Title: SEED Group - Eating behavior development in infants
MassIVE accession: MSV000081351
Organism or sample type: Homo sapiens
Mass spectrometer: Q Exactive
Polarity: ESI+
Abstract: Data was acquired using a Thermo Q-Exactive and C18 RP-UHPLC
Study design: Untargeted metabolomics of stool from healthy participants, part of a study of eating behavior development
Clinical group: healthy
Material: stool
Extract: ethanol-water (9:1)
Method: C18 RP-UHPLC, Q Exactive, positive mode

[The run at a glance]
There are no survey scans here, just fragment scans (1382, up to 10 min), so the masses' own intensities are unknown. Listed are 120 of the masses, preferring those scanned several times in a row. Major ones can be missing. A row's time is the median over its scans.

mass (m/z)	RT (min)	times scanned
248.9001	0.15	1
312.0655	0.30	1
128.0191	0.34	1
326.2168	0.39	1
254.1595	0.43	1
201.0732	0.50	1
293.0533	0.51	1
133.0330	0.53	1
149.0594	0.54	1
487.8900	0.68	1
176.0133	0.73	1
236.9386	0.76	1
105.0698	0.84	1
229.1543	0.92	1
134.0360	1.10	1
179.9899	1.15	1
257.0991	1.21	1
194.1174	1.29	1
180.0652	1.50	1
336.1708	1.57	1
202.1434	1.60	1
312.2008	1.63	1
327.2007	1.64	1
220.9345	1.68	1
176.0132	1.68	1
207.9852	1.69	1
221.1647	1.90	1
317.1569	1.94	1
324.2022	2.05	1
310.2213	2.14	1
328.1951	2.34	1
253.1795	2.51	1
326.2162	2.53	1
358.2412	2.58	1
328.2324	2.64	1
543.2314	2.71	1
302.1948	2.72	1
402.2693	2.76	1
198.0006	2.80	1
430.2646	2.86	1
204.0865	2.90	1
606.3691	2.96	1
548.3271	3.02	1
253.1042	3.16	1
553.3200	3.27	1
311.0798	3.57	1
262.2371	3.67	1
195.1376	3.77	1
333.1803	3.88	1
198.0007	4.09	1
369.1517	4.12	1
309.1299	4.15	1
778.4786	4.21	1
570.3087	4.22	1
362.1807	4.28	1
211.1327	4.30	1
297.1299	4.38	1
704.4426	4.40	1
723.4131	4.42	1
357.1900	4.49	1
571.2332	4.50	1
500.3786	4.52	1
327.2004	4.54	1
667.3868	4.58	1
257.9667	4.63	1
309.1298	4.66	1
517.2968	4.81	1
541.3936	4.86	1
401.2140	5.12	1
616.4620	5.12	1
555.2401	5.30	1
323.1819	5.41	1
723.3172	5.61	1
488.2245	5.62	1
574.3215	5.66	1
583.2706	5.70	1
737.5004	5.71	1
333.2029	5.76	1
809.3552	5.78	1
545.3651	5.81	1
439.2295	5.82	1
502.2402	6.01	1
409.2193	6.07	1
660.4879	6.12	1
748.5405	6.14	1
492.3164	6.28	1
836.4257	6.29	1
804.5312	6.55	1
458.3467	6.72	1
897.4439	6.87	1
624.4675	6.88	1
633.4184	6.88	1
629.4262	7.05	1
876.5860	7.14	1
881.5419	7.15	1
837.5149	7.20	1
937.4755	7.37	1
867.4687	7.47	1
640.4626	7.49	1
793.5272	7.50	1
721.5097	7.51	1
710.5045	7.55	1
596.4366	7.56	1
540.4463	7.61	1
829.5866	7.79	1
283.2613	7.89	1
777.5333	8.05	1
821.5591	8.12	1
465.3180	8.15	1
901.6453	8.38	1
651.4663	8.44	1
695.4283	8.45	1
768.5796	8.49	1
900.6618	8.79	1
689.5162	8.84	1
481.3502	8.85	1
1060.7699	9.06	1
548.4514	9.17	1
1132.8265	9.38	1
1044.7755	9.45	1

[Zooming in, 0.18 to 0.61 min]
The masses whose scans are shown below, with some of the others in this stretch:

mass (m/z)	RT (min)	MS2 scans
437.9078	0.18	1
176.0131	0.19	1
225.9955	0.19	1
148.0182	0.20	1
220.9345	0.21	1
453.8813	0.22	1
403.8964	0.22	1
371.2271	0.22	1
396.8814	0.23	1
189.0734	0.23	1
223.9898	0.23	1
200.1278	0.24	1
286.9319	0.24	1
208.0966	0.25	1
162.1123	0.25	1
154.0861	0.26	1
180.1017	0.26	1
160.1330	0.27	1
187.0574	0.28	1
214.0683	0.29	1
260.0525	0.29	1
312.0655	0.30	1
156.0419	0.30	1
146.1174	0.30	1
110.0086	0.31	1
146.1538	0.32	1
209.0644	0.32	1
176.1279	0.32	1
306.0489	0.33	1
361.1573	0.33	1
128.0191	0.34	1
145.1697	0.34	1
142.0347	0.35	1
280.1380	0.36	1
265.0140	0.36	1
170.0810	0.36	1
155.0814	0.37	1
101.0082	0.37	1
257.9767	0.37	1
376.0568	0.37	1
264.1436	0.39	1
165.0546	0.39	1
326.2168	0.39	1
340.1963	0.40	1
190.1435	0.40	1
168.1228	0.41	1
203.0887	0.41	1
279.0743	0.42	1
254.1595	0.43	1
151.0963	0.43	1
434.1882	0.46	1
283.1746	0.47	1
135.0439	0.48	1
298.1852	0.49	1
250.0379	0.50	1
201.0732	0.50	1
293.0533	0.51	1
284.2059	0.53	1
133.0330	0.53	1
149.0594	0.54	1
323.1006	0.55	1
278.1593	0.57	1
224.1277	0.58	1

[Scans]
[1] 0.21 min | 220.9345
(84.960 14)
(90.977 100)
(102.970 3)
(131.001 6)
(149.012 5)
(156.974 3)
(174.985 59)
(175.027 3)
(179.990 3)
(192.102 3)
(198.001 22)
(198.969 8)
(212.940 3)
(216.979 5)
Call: Likely inorganic or metal-containing ion.

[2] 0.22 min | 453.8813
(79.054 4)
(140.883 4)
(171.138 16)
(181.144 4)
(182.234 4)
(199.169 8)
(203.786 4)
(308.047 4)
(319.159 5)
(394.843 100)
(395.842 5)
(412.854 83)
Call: Likely inorganic or metal-containing ion.

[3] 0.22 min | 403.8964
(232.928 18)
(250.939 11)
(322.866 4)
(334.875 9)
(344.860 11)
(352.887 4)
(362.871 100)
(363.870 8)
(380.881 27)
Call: Likely inorganic or metal-containing ion.

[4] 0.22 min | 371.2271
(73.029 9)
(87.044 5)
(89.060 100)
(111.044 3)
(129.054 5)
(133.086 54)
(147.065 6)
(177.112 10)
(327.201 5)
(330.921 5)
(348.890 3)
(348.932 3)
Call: Likely Octaethylene glycol, OCCOCCOCCOCCOCCOCCOCCOCCO (C16H34O9, [M+H]+). Likely class: Organooxygen compounds.
Peak formulas, by exact mass:
327.201 C14H31O8+ loss of C2H4O
177.112 C8H17O4+ (piece *CCOCCOCCOCCO)
147.065 C6H11O4+
129.054 C6H9O3+
89.060 C4H9O2+ (piece *CCOCCO)
87.044 C4H7O2+
73.029 C3H5O2+
Structure candidates for C16H34O9 [M+H]+, most likely first:
Octaethylene glycol, OCCOCCOCCOCCOCCOCCOCCOCCO 89%
none of these 11%

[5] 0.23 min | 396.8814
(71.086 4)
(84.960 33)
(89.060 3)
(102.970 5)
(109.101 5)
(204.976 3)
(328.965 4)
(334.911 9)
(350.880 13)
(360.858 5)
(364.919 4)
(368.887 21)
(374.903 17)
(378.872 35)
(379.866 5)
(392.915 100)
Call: Likely inorganic or metal-containing ion.

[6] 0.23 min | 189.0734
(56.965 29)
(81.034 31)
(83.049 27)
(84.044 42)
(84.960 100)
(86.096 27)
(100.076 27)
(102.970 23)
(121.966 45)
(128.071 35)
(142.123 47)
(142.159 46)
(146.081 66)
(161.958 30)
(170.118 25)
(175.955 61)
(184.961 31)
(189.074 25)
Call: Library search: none. No confident formula. Small ions: 84.044 C4H6NO+. Commonly read as 84.044 (glutamate or glutamine fragment), though other structures fit.

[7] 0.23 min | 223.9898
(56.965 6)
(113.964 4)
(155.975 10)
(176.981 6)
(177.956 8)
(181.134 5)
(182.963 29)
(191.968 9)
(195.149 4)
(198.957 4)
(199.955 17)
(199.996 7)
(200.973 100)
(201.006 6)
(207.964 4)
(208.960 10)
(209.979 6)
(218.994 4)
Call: Likely inorganic or metal-containing ion.

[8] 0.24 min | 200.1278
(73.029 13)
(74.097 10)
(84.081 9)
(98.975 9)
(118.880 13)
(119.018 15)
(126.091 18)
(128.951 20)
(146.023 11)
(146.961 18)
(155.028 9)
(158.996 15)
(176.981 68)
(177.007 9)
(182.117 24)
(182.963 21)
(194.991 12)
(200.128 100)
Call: C10H18NO3+; most likely C10H17NO3 as [M+H]+. No structure assigned.

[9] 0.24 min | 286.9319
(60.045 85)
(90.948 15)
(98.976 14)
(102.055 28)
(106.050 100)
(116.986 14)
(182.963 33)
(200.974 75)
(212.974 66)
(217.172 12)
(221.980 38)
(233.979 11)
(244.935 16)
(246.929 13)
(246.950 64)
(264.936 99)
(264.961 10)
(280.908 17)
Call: Likely inorganic or metal-containing ion.

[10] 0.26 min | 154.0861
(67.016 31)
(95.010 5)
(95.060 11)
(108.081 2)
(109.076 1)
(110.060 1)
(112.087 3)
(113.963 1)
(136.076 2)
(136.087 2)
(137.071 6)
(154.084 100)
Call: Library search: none. No confident formula. Small ions: 136.076 C8H10NO+, 95.060 C5H7N2+.

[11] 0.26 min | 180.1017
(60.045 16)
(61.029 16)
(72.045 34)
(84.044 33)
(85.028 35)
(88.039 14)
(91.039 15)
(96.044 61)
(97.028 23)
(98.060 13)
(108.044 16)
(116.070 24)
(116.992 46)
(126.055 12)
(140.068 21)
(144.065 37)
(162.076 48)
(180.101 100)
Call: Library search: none. No confident formula. Small ions: 88.039 C3H6NO2+, 85.028 C4H5O2+, 84.044 C4H6NO+, 72.045 C3H6NO+, 61.029 C2H5O2+, 60.045 C2H6NO+. Commonly read as 84.044 (glutamate or glutamine fragment), though other structures fit.

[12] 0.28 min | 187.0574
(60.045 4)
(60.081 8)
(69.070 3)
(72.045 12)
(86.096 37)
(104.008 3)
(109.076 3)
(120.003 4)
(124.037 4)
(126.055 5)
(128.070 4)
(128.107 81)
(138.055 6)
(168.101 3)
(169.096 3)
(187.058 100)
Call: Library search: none. No confident formula.

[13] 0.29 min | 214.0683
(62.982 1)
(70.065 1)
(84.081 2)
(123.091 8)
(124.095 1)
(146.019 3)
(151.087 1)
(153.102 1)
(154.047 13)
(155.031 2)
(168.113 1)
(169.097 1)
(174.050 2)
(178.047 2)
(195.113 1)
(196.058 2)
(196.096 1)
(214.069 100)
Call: Ion formula probably C7H13NNaO5+.
Peak formulas, by exact mass:
214.069 C7H13NNaO5+ (precursor)
196.058 C7H11NNaO4+ loss of H2O
155.031 C5H8NaO4+ loss of C2H5NO
154.047 C5H9NNaO3+ loss of C2H4O2
84.081 C5H10N+ loss of C2H3NaO5
70.065 C4H8N+ loss of C3H5NaO5

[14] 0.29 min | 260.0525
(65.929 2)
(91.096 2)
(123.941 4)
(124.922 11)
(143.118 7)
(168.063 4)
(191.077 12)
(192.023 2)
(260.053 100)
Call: Ion formula probably C8H15KNO6+. This ion alone may not settle the call.

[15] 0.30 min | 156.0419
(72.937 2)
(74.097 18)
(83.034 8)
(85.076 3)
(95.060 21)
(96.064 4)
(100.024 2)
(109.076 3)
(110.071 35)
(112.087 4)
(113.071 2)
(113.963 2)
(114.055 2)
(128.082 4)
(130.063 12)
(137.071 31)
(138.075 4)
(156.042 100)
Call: Ion formula probably C3H11NO4P+. The call may need more than this one scan.

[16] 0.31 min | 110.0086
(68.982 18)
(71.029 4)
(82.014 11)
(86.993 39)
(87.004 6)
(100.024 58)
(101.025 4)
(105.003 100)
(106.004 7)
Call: Likely magnesium adduct ion: MgC3H4NO2+.

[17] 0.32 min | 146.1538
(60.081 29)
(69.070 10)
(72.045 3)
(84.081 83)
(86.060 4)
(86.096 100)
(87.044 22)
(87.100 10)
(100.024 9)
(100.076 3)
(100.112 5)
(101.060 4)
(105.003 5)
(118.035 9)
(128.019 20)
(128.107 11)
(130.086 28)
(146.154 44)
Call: Ion formula C8H20NO+; adduct and structure open.
Peak formulas, by exact mass:
146.154 C8H20NO+ (precursor)
100.112 C6H14N+ loss of C2H6O
86.096 C5H12N+ loss of C3H8O
84.081 C5H10N+
69.070 C5H9+
60.081 C3H10N+ loss of C5H10O
Structure candidates for C8H20NO [M]+, most likely first:
2-hydroxypentyl(trimethyl)azanium, CCCC(O)C[N+](C)(C)C 39%
5-hydroxypentyl(trimethyl)azanium, C[N+](C)(C)CCCCCO 19%
(3-hydroxy-2-methylbutyl)-trimethylazanium, CC(O)C(C)C[N+](C)(C)C 5%
none of these 37%

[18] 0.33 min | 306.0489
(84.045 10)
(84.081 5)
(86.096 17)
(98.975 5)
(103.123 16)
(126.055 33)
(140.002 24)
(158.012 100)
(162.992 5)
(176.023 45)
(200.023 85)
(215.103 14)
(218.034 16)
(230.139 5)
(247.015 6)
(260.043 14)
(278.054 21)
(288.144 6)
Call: Likely metal adduct ion.

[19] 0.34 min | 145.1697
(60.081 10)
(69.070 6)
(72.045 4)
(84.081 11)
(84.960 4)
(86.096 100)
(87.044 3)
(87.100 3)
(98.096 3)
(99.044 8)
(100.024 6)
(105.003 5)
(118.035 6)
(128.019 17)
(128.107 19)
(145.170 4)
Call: Ion formula probably C8H21N2+. A better scan would help confirm this.
Peak formulas, by exact mass:
145.170 C8H21N2+ (precursor)
86.096 C5H12N+ loss of C3H9N
69.070 C5H9+
60.081 C3H10N+ loss of C5H11N

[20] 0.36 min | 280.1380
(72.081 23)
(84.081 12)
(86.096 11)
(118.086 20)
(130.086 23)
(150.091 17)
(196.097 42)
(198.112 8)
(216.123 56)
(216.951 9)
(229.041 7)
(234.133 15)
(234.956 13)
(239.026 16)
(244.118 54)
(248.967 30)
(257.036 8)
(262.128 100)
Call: C11H22NO7+; most likely C11H21NO7 as [M+H]+. No structure assigned. Likely class: Carboxylic acids and derivatives.
Peak formulas, by exact mass:
262.128 C11H20NO6+ loss of H2O
244.118 C11H18NO5+ loss of 2 H2O
234.133 C10H20NO5+ loss of CH2O2
216.123 C10H18NO4+ loss of CH2O2 + H2O
198.112 C10H16NO3+
196.097 C10H14NO3+
150.091 C9H12NO+
130.086 C6H12NO2+ loss of C5H10O5
118.086 C5H12NO2+ loss of C6H10O5
86.096 C5H12N+ loss of C6H10O7
84.081 C5H10N+ loss of C6H12O7
72.081 C4H10N+
Structure candidates for C11H21NO7 [M+H]+, most likely first:
CC(C)C(NCC(=O)C(O)C(O)C(O)CO)C(=O)O 10%
N-(1-Deoxy-1-fructosyl)valine, CC(C)C(NCC1(O)OC(CO)C(O)C1O)C(=O)O 8%
N-(1-deoxy-fructopyranos-1-yl)-valine betaine, CC(C)C(NCC1(O)OCC(O)C(O)C1O)C(=O)O 3%
none of these 79%

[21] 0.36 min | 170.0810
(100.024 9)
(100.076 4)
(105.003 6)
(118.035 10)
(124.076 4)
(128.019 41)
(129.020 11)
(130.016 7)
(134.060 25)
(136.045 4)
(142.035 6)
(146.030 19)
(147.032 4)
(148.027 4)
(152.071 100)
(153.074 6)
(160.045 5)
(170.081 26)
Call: C8H12NO3+; most likely C8H11NO3 as [M+H]+. No structure assigned.
Peak formulas, by exact mass:
170.081 C8H12NO3+ (precursor)
152.071 C8H10NO2+ loss of H2O
134.060 C8H8NO+ loss of 2 H2O

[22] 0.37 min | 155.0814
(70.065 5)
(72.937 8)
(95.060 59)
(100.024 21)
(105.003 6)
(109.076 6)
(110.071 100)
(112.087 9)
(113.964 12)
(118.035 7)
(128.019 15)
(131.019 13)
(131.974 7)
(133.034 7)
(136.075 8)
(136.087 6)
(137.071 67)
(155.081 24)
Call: C7H11N2O2+; most likely C7H10N2O2 as [M+H]+. No structure assigned.

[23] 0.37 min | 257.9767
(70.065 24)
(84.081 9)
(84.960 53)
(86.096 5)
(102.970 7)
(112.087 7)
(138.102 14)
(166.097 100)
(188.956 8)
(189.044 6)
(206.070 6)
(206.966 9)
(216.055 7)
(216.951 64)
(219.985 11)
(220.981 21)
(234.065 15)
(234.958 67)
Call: Likely inorganic or metal-containing ion. A better scan would help confirm this.

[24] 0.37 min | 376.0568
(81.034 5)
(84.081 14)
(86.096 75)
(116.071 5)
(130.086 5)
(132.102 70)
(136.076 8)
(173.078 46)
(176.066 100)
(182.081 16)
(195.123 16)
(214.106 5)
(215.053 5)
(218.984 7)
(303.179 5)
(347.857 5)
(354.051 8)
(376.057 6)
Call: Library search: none. No confident formula. Small ions: 86.096 C5H12N+, 84.081 C5H10N+. Commonly read as 86.096 (leucine or isoleucine immonium), though other structures fit.

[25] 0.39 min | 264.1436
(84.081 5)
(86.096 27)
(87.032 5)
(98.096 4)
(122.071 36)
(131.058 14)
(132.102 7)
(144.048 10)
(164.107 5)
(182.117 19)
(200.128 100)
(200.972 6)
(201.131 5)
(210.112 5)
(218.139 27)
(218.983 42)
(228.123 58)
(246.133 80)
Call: C11H22NO6+; most likely C11H21NO6 as [M+H]+. No structure assigned. Likely class: Carboxylic acids and derivatives.
Peak formulas, by exact mass:
246.133 C11H20NO5+ loss of H2O
228.123 C11H18NO4+ loss of 2 H2O
218.139 C10H20NO4+ loss of CH2O2
210.112 C11H16NO3+ loss of 3 H2O
200.128 C10H18NO3+ loss of CH2O2 + H2O
182.117 C10H16NO2+
164.107 C10H14NO+
132.102 C6H14NO2+ loss of C5H8O4
98.096 C6H12N+ loss of C5H10O6
86.096 C5H12N+ loss of C6H10O6
84.081 C5H10N+ loss of C6H12O6
Structure candidates for C11H21NO6 [M+H]+, most likely first:
CC(C)CC(NCC(=O)C(O)C(O)CO)C(=O)O 19%
CC(C)CC(NCC1(O)OCC(O)C1O)C(=O)O (in silico) 6%
none of these 75%

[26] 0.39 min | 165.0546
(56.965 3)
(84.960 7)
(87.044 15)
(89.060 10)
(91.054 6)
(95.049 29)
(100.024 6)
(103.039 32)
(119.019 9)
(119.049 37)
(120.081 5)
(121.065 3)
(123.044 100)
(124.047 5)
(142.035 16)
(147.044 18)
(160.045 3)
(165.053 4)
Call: Ion formula C9H9O3+; adduct and structure open.
Peak formulas, by exact mass:
165.053 C9H9O3+ (precursor)
147.044 C9H7O2+ loss of H2O
123.044 C7H7O2+ loss of C2H2O
119.049 C8H7O+ loss of CH2O2
95.049 C6H7O+ loss of C3H2O2
91.054 C7H7+ loss of C2H2O3

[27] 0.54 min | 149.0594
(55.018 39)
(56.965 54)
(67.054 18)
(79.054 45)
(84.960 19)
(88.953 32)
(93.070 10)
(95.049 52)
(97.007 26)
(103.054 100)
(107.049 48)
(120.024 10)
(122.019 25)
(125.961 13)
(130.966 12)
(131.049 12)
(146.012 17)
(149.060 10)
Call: Ion formula C9H9O2+; adduct and structure open.
Peak formulas, by exact mass:
149.060 C9H9O2+ (precursor)
131.049 C9H7O+ loss of H2O
107.049 C7H7O+ loss of C2H2O
103.054 C8H7+ loss of CH2O2
95.049 C6H7O+ loss of C3H2O
93.070 C7H9+ loss of C2O2
79.054 C6H7+ loss of C3H2O2
67.054 C5H7+ loss of C4H2O2
55.018 C3H3O+ loss of C6H6O

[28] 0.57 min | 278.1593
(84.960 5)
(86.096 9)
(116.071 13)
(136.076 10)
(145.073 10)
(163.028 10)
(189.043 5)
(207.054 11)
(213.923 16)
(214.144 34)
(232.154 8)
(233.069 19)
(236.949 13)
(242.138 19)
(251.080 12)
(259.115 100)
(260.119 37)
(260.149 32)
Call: Ion formula C12H24NO6+; adduct and structure open. A better scan would help confirm this. Much of the strong signal is not assigned to this ion.

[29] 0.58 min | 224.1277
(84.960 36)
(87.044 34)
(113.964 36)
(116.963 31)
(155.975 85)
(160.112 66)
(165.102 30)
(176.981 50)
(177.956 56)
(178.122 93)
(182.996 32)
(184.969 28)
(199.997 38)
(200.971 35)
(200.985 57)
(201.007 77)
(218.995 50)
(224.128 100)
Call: Ion formula C12H18NO3+; adduct and structure open. Much of the strong signal is not assigned to this ion.

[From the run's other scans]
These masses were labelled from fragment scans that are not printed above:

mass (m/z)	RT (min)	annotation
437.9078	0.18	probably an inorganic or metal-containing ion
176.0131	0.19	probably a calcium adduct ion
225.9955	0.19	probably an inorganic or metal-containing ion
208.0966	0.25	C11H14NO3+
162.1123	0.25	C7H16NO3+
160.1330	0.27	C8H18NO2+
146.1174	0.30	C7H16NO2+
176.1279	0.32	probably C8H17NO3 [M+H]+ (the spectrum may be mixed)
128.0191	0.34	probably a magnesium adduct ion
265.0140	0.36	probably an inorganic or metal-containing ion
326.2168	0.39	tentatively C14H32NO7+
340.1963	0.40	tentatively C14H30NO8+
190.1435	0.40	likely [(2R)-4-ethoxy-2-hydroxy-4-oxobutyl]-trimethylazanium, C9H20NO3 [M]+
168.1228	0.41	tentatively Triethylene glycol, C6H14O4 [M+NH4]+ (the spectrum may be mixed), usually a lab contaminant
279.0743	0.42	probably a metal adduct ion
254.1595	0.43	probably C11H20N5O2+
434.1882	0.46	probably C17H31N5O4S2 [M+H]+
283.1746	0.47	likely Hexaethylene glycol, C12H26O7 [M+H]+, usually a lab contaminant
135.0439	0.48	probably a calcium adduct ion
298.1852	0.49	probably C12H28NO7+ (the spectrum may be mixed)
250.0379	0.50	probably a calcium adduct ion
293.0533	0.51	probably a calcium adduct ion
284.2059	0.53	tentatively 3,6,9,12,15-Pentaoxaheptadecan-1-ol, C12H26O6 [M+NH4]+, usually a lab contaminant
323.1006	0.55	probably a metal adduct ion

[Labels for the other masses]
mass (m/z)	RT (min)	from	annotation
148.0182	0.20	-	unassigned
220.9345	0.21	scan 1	probably an inorganic or metal-containing ion
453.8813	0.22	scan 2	probably an inorganic or metal-containing ion
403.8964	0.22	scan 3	probably an inorganic or metal-containing ion
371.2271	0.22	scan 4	likely Octaethylene glycol, C16H34O9 [M+H]+, usually a lab contaminant
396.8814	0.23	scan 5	probably an inorganic or metal-containing ion
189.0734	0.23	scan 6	unassigned
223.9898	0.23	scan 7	probably an inorganic or metal-containing ion
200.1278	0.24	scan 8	probably C10H17NO3 [M+H]+
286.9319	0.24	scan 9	probably an inorganic or metal-containing ion
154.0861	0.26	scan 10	unassigned
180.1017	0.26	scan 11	unassigned
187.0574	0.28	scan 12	unassigned
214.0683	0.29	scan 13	tentatively C7H13NNaO5+
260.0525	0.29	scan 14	tentatively C8H15KNO6+
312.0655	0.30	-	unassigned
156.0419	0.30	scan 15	tentatively C3H11NO4P+
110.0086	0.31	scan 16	probably a magnesium adduct ion
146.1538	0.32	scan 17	C8H20NO+
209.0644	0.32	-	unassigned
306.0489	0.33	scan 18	probably a metal adduct ion
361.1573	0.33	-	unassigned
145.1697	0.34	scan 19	tentatively C8H21N2+
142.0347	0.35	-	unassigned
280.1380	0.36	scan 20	probably C11H21NO7 [M+H]+
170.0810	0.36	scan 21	probably C8H11NO3 [M+H]+
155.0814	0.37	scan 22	probably C7H10N2O2 [M+H]+
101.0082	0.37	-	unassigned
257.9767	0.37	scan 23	probably an inorganic or metal-containing ion
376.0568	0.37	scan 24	unassigned
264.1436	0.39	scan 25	probably C11H21NO6 [M+H]+
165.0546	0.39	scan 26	C9H9O3+
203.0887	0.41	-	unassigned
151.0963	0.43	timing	probably [M+H]+ of the molecule that gives 168.1228 (tentatively Triethylene glycol), usually a lab contaminant
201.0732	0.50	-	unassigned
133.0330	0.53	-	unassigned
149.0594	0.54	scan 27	C9H9O2+
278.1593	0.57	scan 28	probably C12H24NO6+ (the spectrum may be mixed)
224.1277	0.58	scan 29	probably C12H18NO3+ (the spectrum may be mixed)

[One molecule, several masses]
- At 0.41 min, 2 masses probably come from one molecule, tentatively Triethylene glycol (C6H14O4), usually a lab contaminant: 168.1228 [M+NH4]+ and 151.0963 [M+H]+.